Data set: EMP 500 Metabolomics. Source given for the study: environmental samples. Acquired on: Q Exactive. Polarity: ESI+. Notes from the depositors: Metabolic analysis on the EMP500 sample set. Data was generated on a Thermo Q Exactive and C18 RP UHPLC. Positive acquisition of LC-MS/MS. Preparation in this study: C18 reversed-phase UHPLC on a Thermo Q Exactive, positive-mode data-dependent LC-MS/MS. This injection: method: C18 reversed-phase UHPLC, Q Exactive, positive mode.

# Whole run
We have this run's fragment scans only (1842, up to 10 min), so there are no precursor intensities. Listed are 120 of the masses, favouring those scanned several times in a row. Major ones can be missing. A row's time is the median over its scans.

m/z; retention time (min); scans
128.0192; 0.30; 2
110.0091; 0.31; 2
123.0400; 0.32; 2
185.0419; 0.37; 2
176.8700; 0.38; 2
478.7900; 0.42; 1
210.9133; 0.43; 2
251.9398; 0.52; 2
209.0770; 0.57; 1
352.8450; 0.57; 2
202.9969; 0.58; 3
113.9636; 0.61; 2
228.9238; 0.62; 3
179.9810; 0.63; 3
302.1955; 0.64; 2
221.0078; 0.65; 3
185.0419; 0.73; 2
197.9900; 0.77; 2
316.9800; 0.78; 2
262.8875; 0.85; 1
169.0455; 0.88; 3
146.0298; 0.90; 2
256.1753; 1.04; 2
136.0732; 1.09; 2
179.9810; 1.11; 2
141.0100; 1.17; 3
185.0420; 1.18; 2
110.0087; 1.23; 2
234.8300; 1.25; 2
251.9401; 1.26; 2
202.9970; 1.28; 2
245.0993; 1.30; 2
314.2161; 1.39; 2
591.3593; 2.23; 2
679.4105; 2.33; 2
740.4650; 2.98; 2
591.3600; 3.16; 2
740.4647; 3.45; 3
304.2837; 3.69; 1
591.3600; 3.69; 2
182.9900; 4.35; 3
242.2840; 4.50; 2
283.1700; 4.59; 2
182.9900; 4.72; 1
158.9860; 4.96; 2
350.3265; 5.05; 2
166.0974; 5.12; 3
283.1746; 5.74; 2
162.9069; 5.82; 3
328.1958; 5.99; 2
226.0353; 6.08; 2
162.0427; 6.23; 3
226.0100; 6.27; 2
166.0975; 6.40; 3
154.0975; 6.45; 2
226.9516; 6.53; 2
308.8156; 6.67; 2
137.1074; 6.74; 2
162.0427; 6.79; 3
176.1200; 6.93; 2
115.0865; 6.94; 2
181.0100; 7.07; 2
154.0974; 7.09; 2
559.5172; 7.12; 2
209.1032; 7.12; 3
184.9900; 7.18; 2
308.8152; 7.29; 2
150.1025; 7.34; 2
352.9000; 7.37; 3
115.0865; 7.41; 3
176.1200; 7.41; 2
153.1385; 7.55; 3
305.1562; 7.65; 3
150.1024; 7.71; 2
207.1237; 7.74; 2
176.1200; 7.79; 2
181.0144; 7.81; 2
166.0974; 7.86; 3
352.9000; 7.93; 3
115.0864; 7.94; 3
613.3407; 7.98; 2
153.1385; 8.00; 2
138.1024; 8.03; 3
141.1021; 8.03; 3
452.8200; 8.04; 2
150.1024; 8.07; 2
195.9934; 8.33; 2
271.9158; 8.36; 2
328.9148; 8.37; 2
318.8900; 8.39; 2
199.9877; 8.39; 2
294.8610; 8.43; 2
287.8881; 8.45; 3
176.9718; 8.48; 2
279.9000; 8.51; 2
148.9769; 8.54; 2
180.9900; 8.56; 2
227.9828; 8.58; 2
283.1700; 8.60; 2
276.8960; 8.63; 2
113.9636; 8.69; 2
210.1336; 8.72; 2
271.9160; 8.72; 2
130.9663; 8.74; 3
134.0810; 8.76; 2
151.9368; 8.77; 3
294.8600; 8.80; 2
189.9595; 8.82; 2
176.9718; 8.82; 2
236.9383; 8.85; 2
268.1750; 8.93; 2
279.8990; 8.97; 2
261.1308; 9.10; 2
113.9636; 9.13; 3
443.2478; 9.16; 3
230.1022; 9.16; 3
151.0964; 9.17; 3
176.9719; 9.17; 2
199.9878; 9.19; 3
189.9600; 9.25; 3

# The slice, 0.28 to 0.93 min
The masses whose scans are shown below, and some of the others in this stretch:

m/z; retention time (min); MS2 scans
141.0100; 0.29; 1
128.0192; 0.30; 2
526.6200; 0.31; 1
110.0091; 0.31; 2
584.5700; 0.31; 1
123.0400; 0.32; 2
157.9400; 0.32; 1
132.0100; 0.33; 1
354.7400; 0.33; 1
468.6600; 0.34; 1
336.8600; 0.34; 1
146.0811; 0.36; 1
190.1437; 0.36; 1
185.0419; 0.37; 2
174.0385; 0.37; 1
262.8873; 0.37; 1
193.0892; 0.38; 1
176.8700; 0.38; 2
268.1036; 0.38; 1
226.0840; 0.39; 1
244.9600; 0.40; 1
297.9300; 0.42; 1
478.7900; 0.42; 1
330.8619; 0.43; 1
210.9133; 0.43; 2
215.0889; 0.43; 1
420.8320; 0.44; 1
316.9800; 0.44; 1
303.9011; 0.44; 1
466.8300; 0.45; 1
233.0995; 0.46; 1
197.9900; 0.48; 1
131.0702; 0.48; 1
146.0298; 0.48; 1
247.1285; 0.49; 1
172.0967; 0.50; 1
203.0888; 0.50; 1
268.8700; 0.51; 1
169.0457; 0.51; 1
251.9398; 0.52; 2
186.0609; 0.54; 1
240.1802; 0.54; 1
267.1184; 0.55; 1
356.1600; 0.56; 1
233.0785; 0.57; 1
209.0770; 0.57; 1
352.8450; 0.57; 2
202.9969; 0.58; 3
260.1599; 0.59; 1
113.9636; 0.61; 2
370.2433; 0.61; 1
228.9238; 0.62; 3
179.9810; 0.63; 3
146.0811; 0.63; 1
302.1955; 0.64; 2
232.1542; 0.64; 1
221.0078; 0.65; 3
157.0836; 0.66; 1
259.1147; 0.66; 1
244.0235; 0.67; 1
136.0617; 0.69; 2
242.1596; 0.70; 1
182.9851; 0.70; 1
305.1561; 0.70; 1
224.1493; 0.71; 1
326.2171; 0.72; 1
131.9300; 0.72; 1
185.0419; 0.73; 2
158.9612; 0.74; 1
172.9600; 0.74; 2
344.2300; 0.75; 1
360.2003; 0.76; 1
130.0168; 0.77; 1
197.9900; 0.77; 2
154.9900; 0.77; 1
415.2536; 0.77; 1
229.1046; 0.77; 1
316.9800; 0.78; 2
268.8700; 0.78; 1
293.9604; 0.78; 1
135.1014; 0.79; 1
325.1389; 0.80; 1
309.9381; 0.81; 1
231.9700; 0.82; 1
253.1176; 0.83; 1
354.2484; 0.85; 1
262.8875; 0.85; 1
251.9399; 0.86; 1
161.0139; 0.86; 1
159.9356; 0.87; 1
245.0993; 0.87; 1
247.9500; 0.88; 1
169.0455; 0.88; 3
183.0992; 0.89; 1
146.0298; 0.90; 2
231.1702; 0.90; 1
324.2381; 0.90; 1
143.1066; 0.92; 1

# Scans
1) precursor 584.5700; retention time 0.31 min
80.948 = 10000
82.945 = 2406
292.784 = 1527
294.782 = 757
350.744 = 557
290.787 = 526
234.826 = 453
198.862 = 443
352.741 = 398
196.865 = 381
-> Reads as inorganic or metal-containing ion. Estimated probability 0.80.

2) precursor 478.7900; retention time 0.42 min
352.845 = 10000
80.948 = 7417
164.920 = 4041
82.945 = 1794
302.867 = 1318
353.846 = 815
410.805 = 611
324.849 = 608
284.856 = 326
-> Reads as inorganic or metal-containing ion. Estimated probability 0.80.

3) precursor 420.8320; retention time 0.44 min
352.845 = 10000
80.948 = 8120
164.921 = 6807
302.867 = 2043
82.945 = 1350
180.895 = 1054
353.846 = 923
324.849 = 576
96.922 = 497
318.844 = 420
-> Reads as inorganic or metal-containing ion. Estimated probability 0.80.

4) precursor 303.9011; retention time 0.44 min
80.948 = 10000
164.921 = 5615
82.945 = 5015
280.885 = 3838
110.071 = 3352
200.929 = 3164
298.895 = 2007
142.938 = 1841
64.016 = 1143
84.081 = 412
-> Reads as inorganic or metal-containing ion. Estimated probability 0.65.

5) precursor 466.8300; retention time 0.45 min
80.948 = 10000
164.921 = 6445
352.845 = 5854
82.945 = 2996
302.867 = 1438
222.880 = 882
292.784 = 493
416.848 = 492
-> Reads as inorganic or metal-containing ion. Estimated probability 0.65.

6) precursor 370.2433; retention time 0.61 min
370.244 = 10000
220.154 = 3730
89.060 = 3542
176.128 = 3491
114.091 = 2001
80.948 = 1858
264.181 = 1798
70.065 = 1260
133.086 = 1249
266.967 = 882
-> Ion formula probably C16H36NO8+. Estimated probability 0.51.
Peak assignments: 70.065 = C4H8N+; 89.060 = C4H9O2+; 114.091 = C6H12NO+; 176.128 = C8H18NO3+; 220.154 = C10H22NO4+; 264.181 = C12H26NO5+; 370.244 = precursor

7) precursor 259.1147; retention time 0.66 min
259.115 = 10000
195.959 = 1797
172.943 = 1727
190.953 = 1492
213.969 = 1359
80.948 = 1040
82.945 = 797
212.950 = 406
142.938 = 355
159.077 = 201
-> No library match. No confident formula.

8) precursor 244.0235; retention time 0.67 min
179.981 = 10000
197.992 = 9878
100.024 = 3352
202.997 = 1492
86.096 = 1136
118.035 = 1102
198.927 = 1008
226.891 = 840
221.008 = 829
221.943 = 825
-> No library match. No confident formula.

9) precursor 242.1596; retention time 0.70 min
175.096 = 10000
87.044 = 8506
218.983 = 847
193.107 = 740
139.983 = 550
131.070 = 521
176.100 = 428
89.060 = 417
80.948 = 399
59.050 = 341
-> Ion C9H24NO6+, likely [M+NH4]+ of C9H20O6; structure open. Estimated probability 0.76.
Peak assignments: 87.044 = C4H7O2+; 89.060 = C4H9O2+; 131.070 = C6H11O3+; 175.096 = C8H15O4+; 193.107 = C8H17O5+

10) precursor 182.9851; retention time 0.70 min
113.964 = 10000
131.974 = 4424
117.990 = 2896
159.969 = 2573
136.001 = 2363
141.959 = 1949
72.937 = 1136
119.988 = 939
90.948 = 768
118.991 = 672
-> Reads as inorganic or metal-containing ion. Estimated probability 0.80.

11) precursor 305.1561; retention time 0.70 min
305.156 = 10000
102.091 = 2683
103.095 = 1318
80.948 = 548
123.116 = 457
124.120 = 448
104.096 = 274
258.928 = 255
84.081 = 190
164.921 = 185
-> Ion formula probably C12H26NaO7+. Another ion of the same compound would help confirm this.

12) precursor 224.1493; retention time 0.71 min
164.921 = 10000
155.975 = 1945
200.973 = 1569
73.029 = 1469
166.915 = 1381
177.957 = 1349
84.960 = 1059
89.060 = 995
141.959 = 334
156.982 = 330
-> The ion is C9H22NO5+. A better scan would help confirm this. Some main peaks are unassigned, so the spectrum may be mixed.

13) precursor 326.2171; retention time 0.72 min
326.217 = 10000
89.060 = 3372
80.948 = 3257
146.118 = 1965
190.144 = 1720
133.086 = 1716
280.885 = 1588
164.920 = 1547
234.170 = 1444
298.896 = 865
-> Ion formula probably C14H32NO7+. Another ion of the same compound would help confirm this. Estimated probability 0.89.
Peak assignments: 89.060 = C4H9O2+; 146.118 = C7H16NO2+; 190.144 = C9H20NO3+; 234.170 = C11H24NO4+ loss of C3H8O3; 326.217 = precursor

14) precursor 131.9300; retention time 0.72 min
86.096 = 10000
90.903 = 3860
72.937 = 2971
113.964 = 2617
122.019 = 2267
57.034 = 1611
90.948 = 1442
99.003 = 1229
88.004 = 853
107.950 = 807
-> Reads as iron adduct ion (FeC2H3NCl+). Estimated probability 0.97.

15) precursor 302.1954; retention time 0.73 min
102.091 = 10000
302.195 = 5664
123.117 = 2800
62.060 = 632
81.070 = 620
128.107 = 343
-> [M+H]+ of C15H27NO5; best candidate, uncertain: CC1(C)CC(OC(=O)CCC(=O)O)CC(C)(C)N1CCO. Estimated probability 0.66.
Peak assignments: 62.060 = C2H8NO+; 81.070 = C6H9+; 102.091 = C5H12NO+; 123.117 = C9H15+; 302.195 = precursor
Structure candidates for C15H27NO5 [M+H]+, most likely first: 0.66 CC1(C)CC(OC(=O)CCC(=O)O)CC(C)(C)N1CCO; 0.05 CC1(C)CC(O)CC(C)(C)N1CCOC(=O)CCC(=O)O; 0.04 CCON1C(C)(C)CC(OC(=O)CCC(=O)O)CC1(C)C; 0.03 CC(O)N1C(C)(C)CC(OC(=O)CCC(=O)O)CC1(C)C; 0.22 something else

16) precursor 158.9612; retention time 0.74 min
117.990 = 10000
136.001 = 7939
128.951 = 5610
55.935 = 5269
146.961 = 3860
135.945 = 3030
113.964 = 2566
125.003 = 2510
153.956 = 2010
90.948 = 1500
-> Reads as inorganic or metal-containing ion. Estimated probability 0.80.

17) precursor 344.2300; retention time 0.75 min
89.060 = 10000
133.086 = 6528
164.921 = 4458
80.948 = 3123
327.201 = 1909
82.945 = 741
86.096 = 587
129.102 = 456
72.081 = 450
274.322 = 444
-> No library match. No confident formula. By mass alone: 89.060 C4H9O2+, 86.096 C5H12N+.

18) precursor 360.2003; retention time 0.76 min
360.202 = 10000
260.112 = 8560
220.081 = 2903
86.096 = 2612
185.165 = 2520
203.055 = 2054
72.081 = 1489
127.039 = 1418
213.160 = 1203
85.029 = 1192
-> Ion formula probably C17H30NO7+. A better scan would help confirm this. Estimated probability 0.66.
Peak assignments: 72.081 = C4H10N+; 85.029 = C4H5O2+; 86.096 = C5H12N+; 127.039 = C6H7O3+; 203.055 = C8H11O6+; 220.081 = C8H14NO6+; 260.112 = C11H18NO6+; 360.202 = precursor

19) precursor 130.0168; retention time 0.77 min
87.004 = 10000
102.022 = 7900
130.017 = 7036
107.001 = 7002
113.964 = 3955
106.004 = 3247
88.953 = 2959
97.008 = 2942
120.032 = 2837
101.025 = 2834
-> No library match. No confident formula. Neutral losses: CO to 102.022.

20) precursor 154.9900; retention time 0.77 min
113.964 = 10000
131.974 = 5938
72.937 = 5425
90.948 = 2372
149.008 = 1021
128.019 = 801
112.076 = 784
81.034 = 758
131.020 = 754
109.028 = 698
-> Reads as inorganic or metal-containing ion. Estimated probability 0.80.

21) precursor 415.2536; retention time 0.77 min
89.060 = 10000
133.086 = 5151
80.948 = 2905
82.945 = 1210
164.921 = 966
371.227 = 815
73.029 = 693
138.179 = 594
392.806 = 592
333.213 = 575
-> [M+H]+ of C18H38O10, probably Nonaethylene glycol, OCCOCCOCCOCCOCCOCCOCCOCCOCCO. Estimated probability 0.80. Class: Organooxygen compounds. A better scan would help confirm this.
Peak assignments: 73.029 = C3H5O2+; 89.060 = C4H9O2+; 371.227 = C16H35O9+ loss of C2H4O
Structure candidates for C18H38O10 [M+H]+, most likely first: 0.80 Nonaethylene glycol, OCCOCCOCCOCCOCCOCCOCCOCCOCCO; 0.20 something else

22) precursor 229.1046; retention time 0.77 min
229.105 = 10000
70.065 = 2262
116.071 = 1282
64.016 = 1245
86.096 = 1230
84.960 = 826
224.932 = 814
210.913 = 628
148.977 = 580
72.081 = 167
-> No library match. No confident formula. By mass alone: 86.096 C5H12N+, 72.081 C4H10N+, 70.065 C4H8N+.

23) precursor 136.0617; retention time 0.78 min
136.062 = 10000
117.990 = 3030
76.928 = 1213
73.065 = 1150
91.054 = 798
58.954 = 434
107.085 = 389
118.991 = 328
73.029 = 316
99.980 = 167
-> The ion is C5H6N5+.

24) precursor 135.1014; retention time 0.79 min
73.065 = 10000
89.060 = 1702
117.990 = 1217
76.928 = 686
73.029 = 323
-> [M+H]+ of C6H14O3; best candidate, uncertain: 2-(2-Ethoxyethoxy)ethanol, CCOCCOCCO. Estimated probability 0.56. Class: Organooxygen compounds. A better scan would help confirm this.
Peak assignments: 73.065 = C4H9O+ loss of C2H6O2; 89.060 = C4H9O2+ loss of C2H6O
Structure candidates for C6H14O3 [M+H]+, most likely first: 0.56 2-(2-Ethoxyethoxy)ethanol, CCOCCOCCO; 0.03 2-(1-ethoxyethoxy)ethanol, CCOC(C)OCCO; 0.41 something else

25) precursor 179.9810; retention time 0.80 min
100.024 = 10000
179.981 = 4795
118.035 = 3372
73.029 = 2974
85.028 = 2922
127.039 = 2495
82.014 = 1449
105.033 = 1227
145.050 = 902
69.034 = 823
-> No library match. No confident formula. Neutral losses: SO3 to 100.024.

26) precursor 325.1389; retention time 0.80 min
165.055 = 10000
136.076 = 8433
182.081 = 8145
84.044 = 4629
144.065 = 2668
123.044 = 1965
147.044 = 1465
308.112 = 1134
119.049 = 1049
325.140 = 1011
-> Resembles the [M+H]+ spectrum of Glutamyltyrosine (NC(CCC(=O)NC(Cc1ccc(O)cc1)C(=O)O)C(=O)O, m/z 311.1238); the precursor differs by +CH2. Ion C15H21N2O6+, neutral C15H20N2O6. Reads as one more CH2 (methylated form or homolog). The formula is firmer than the structure.
Peak assignments: 84.044 = C4H6NO+; 119.049 = C8H7O+; 123.044 = C7H7O2+; 136.076 = C8H10NO+; 144.065 = C6H10NO3+; 147.044 = C9H7O2+; 165.055 = C9H9O3+; 182.081 = C9H12NO3+; 325.140 = precursor

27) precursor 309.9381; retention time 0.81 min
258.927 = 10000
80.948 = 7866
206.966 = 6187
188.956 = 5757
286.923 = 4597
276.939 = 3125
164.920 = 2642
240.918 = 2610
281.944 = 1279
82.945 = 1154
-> Reads as inorganic or metal-containing ion. Estimated probability 0.80.

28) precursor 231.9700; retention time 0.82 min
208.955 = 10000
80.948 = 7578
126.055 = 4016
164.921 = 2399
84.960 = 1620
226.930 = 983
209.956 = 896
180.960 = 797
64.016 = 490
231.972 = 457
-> Reads as inorganic or metal-containing ion. Estimated probability 0.80.

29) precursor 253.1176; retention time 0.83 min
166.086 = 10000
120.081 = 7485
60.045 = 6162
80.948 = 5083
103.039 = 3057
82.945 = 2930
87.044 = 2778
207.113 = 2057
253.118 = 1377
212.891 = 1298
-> [M+H]+ of C12H16N2O4; probably Ser-phe, NC(CO)C(=O)NC(Cc1ccccc1)C(=O)O or a near isomer. Estimated probability 0.75. Class: Carboxylic acids and derivatives.
Peak assignments: 60.045 = C2H6NO+; 87.044 = C4H7O2+; 103.039 = C4H7O3+; 120.081 = C8H10N+; 166.086 = C9H12NO2+ loss of C3H5NO2; 207.113 = C11H15N2O2+ loss of CH2O2; 253.118 = precursor

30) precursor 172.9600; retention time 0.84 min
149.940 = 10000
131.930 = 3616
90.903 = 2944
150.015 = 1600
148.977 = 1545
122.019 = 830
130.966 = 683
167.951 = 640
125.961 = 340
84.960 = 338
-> Reads as inorganic or metal-containing ion. Estimated probability 0.80.

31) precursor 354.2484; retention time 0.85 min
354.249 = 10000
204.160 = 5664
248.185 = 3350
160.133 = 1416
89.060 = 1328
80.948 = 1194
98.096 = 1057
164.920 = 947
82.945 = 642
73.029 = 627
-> Ion formula probably C16H36NO7+. Estimated probability 0.51.
Peak assignments: 73.029 = C3H5O2+; 89.060 = C4H9O2+; 98.096 = C6H12N+; 160.133 = C8H18NO2+; 204.160 = C10H22NO3+; 248.185 = C12H26NO4+; 354.249 = precursor

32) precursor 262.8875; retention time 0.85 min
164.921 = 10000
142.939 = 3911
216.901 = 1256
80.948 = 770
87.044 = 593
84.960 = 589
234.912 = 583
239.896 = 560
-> Reads as inorganic or metal-containing ion. Estimated probability 0.80.

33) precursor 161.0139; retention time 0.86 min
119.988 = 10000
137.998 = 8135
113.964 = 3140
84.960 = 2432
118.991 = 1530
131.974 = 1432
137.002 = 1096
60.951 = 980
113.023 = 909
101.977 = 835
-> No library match. No confident formula. By mass alone: 113.023 C5H5O3+.

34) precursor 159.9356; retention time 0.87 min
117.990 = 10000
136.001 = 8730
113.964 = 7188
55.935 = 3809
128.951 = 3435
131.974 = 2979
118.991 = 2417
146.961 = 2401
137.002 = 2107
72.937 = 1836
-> Reads as inorganic or metal-containing ion. Estimated probability 0.80.

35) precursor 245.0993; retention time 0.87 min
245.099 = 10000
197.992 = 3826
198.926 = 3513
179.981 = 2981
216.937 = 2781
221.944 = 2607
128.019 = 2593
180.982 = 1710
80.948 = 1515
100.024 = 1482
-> The ion is C9H18NaO6+. Another ion of the same compound would help confirm this. Some main peaks are unassigned, so the spectrum may be mixed.

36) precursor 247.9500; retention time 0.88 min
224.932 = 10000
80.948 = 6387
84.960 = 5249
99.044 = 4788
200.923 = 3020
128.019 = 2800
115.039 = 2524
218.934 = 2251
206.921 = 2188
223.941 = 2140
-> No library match. No confident formula.

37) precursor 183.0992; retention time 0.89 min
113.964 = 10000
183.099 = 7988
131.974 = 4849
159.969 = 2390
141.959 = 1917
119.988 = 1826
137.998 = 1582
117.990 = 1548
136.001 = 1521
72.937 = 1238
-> Ion formula probably C6H11N6O+. A better scan would help confirm this. Some main peaks are unassigned, so the spectrum may be mixed.

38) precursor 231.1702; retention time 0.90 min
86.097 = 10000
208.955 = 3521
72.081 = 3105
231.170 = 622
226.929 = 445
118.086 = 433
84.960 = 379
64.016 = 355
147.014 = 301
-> Tentatively ValylIsoleucine, CCC(C)C(NC(=O)C(N)C(C)C)C(=O)O or a related isomer (C11H22N2O3, [M+H]+). Estimated probability 0.52. Class: Carboxylic acids and derivatives.
Peak assignments: 72.081 = C4H10N+; 86.097 = C5H12N+; 118.086 = C5H12NO2+; 231.170 = precursor

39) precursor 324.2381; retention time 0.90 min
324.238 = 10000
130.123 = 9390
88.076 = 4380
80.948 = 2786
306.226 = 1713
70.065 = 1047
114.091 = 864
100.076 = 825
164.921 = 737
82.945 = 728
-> Ion C15H34NO6+, likely [M+H]+ of C15H33NO6; structure open. Estimated probability 0.94.
Peak assignments: 70.065 = C4H8N+; 88.076 = C4H10NO+; 100.076 = C5H10NO+; 114.091 = C6H12NO+; 130.123 = C7H16NO+; 324.238 = precursor
Structure candidates for C15H33NO6 [M+H]+, most likely first: 0.15 CC(C)N(CCO)CCOCCOCCOCCOCCO (in silico); 0.85 something else

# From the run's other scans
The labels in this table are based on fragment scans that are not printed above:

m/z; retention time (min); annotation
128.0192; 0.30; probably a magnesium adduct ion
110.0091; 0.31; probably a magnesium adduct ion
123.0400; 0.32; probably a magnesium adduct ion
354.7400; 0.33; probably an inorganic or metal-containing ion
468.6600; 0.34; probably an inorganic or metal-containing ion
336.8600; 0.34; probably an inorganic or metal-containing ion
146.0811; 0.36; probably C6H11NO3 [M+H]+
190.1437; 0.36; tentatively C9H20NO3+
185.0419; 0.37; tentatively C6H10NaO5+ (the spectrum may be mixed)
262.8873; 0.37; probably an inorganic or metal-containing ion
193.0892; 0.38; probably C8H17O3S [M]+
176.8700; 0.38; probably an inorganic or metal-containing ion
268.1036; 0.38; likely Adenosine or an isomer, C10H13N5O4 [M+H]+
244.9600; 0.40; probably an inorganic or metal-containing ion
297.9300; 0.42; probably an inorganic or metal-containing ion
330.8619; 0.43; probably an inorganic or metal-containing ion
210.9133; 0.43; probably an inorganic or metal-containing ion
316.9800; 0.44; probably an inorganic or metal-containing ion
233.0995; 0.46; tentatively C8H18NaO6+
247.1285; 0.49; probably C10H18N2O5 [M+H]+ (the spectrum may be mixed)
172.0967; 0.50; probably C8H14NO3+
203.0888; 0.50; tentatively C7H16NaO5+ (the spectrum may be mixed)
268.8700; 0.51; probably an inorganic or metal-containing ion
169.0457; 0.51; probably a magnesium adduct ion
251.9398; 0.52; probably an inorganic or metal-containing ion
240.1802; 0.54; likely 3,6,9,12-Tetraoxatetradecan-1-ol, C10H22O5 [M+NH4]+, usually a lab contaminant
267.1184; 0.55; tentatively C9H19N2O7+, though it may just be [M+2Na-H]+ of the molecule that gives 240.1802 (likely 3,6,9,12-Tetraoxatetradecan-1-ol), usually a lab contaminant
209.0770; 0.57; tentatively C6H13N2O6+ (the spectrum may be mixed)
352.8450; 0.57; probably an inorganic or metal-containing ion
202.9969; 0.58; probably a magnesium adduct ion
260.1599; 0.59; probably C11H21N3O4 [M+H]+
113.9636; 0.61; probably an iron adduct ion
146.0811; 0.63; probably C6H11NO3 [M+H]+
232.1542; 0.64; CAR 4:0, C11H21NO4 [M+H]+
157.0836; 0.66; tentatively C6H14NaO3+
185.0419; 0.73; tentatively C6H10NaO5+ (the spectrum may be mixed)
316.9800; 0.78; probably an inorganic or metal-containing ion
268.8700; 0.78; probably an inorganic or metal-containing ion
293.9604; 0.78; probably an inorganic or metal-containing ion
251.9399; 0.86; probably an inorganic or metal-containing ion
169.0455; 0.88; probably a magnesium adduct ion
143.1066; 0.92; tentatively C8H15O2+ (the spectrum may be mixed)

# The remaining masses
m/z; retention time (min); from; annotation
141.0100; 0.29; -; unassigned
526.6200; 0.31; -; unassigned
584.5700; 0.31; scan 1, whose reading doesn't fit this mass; unassigned
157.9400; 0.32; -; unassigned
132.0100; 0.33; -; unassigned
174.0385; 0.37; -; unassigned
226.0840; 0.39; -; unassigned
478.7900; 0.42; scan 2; probably an inorganic or metal-containing ion
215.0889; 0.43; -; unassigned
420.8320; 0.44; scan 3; probably an inorganic or metal-containing ion
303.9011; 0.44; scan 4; probably an inorganic or metal-containing ion
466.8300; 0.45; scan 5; probably an inorganic or metal-containing ion
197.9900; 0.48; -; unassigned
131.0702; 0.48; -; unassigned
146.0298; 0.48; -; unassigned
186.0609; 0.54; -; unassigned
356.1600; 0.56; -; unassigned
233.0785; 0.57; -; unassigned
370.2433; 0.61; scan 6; tentatively C16H36NO8+
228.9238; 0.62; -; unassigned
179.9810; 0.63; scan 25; unassigned
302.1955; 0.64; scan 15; tentatively CC1(C)CC(OC(=O)CCC(=O)O)CC(C)(C)N1CCO, C15H27NO5 [M+H]+, usually a lab contaminant
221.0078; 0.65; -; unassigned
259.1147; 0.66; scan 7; unassigned
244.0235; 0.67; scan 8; unassigned
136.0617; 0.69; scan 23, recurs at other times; probably C5H6N5+ (perhaps background, or a peak's tail)
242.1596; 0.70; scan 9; probably C9H20O6 [M+NH4]+
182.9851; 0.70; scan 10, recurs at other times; probably an inorganic or metal-containing ion (perhaps background, or a peak's tail)
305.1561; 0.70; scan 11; tentatively C12H26NaO7+
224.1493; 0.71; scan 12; probably C9H22NO5+ (the spectrum may be mixed)
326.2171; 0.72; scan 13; tentatively C14H32NO7+
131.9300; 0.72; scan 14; probably an iron adduct ion
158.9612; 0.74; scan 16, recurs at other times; probably an inorganic or metal-containing ion (perhaps background, or a peak's tail)
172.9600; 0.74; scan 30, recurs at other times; probably an inorganic or metal-containing ion (perhaps background, or a peak's tail)
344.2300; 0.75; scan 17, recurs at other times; unassigned (perhaps background, or a peak's tail)
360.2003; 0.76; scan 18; tentatively C17H30NO7+
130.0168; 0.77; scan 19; unassigned
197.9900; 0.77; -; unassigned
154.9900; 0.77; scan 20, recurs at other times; probably an inorganic or metal-containing ion (perhaps background, or a peak's tail)
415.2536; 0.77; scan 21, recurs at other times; likely Nonaethylene glycol, C18H38O10 [M+H]+, usually a lab contaminant (perhaps background, or a peak's tail)
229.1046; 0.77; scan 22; unassigned
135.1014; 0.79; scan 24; tentatively 2-(2-Ethoxyethoxy)ethanol, C6H14O3 [M+H]+, usually a lab contaminant
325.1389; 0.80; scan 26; probably C15H20N2O6 [M+H]+
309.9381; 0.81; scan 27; probably an inorganic or metal-containing ion
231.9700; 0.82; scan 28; probably an inorganic or metal-containing ion
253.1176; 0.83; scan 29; likely Ser-phe or an isomer, C12H16N2O4 [M+H]+
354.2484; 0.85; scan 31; tentatively C16H36NO7+
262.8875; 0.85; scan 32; probably an inorganic or metal-containing ion
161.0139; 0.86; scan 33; unassigned
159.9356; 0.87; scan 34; probably an inorganic or metal-containing ion
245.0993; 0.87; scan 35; probably C9H18NaO6+ (the spectrum may be mixed)
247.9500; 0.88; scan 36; unassigned
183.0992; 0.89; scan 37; tentatively C6H11N6O+ (the spectrum may be mixed)
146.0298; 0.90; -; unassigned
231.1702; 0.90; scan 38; tentatively ValylIsoleucine or an isomer, C11H22N2O3 [M+H]+
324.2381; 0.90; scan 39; probably C15H33NO6 [M+H]+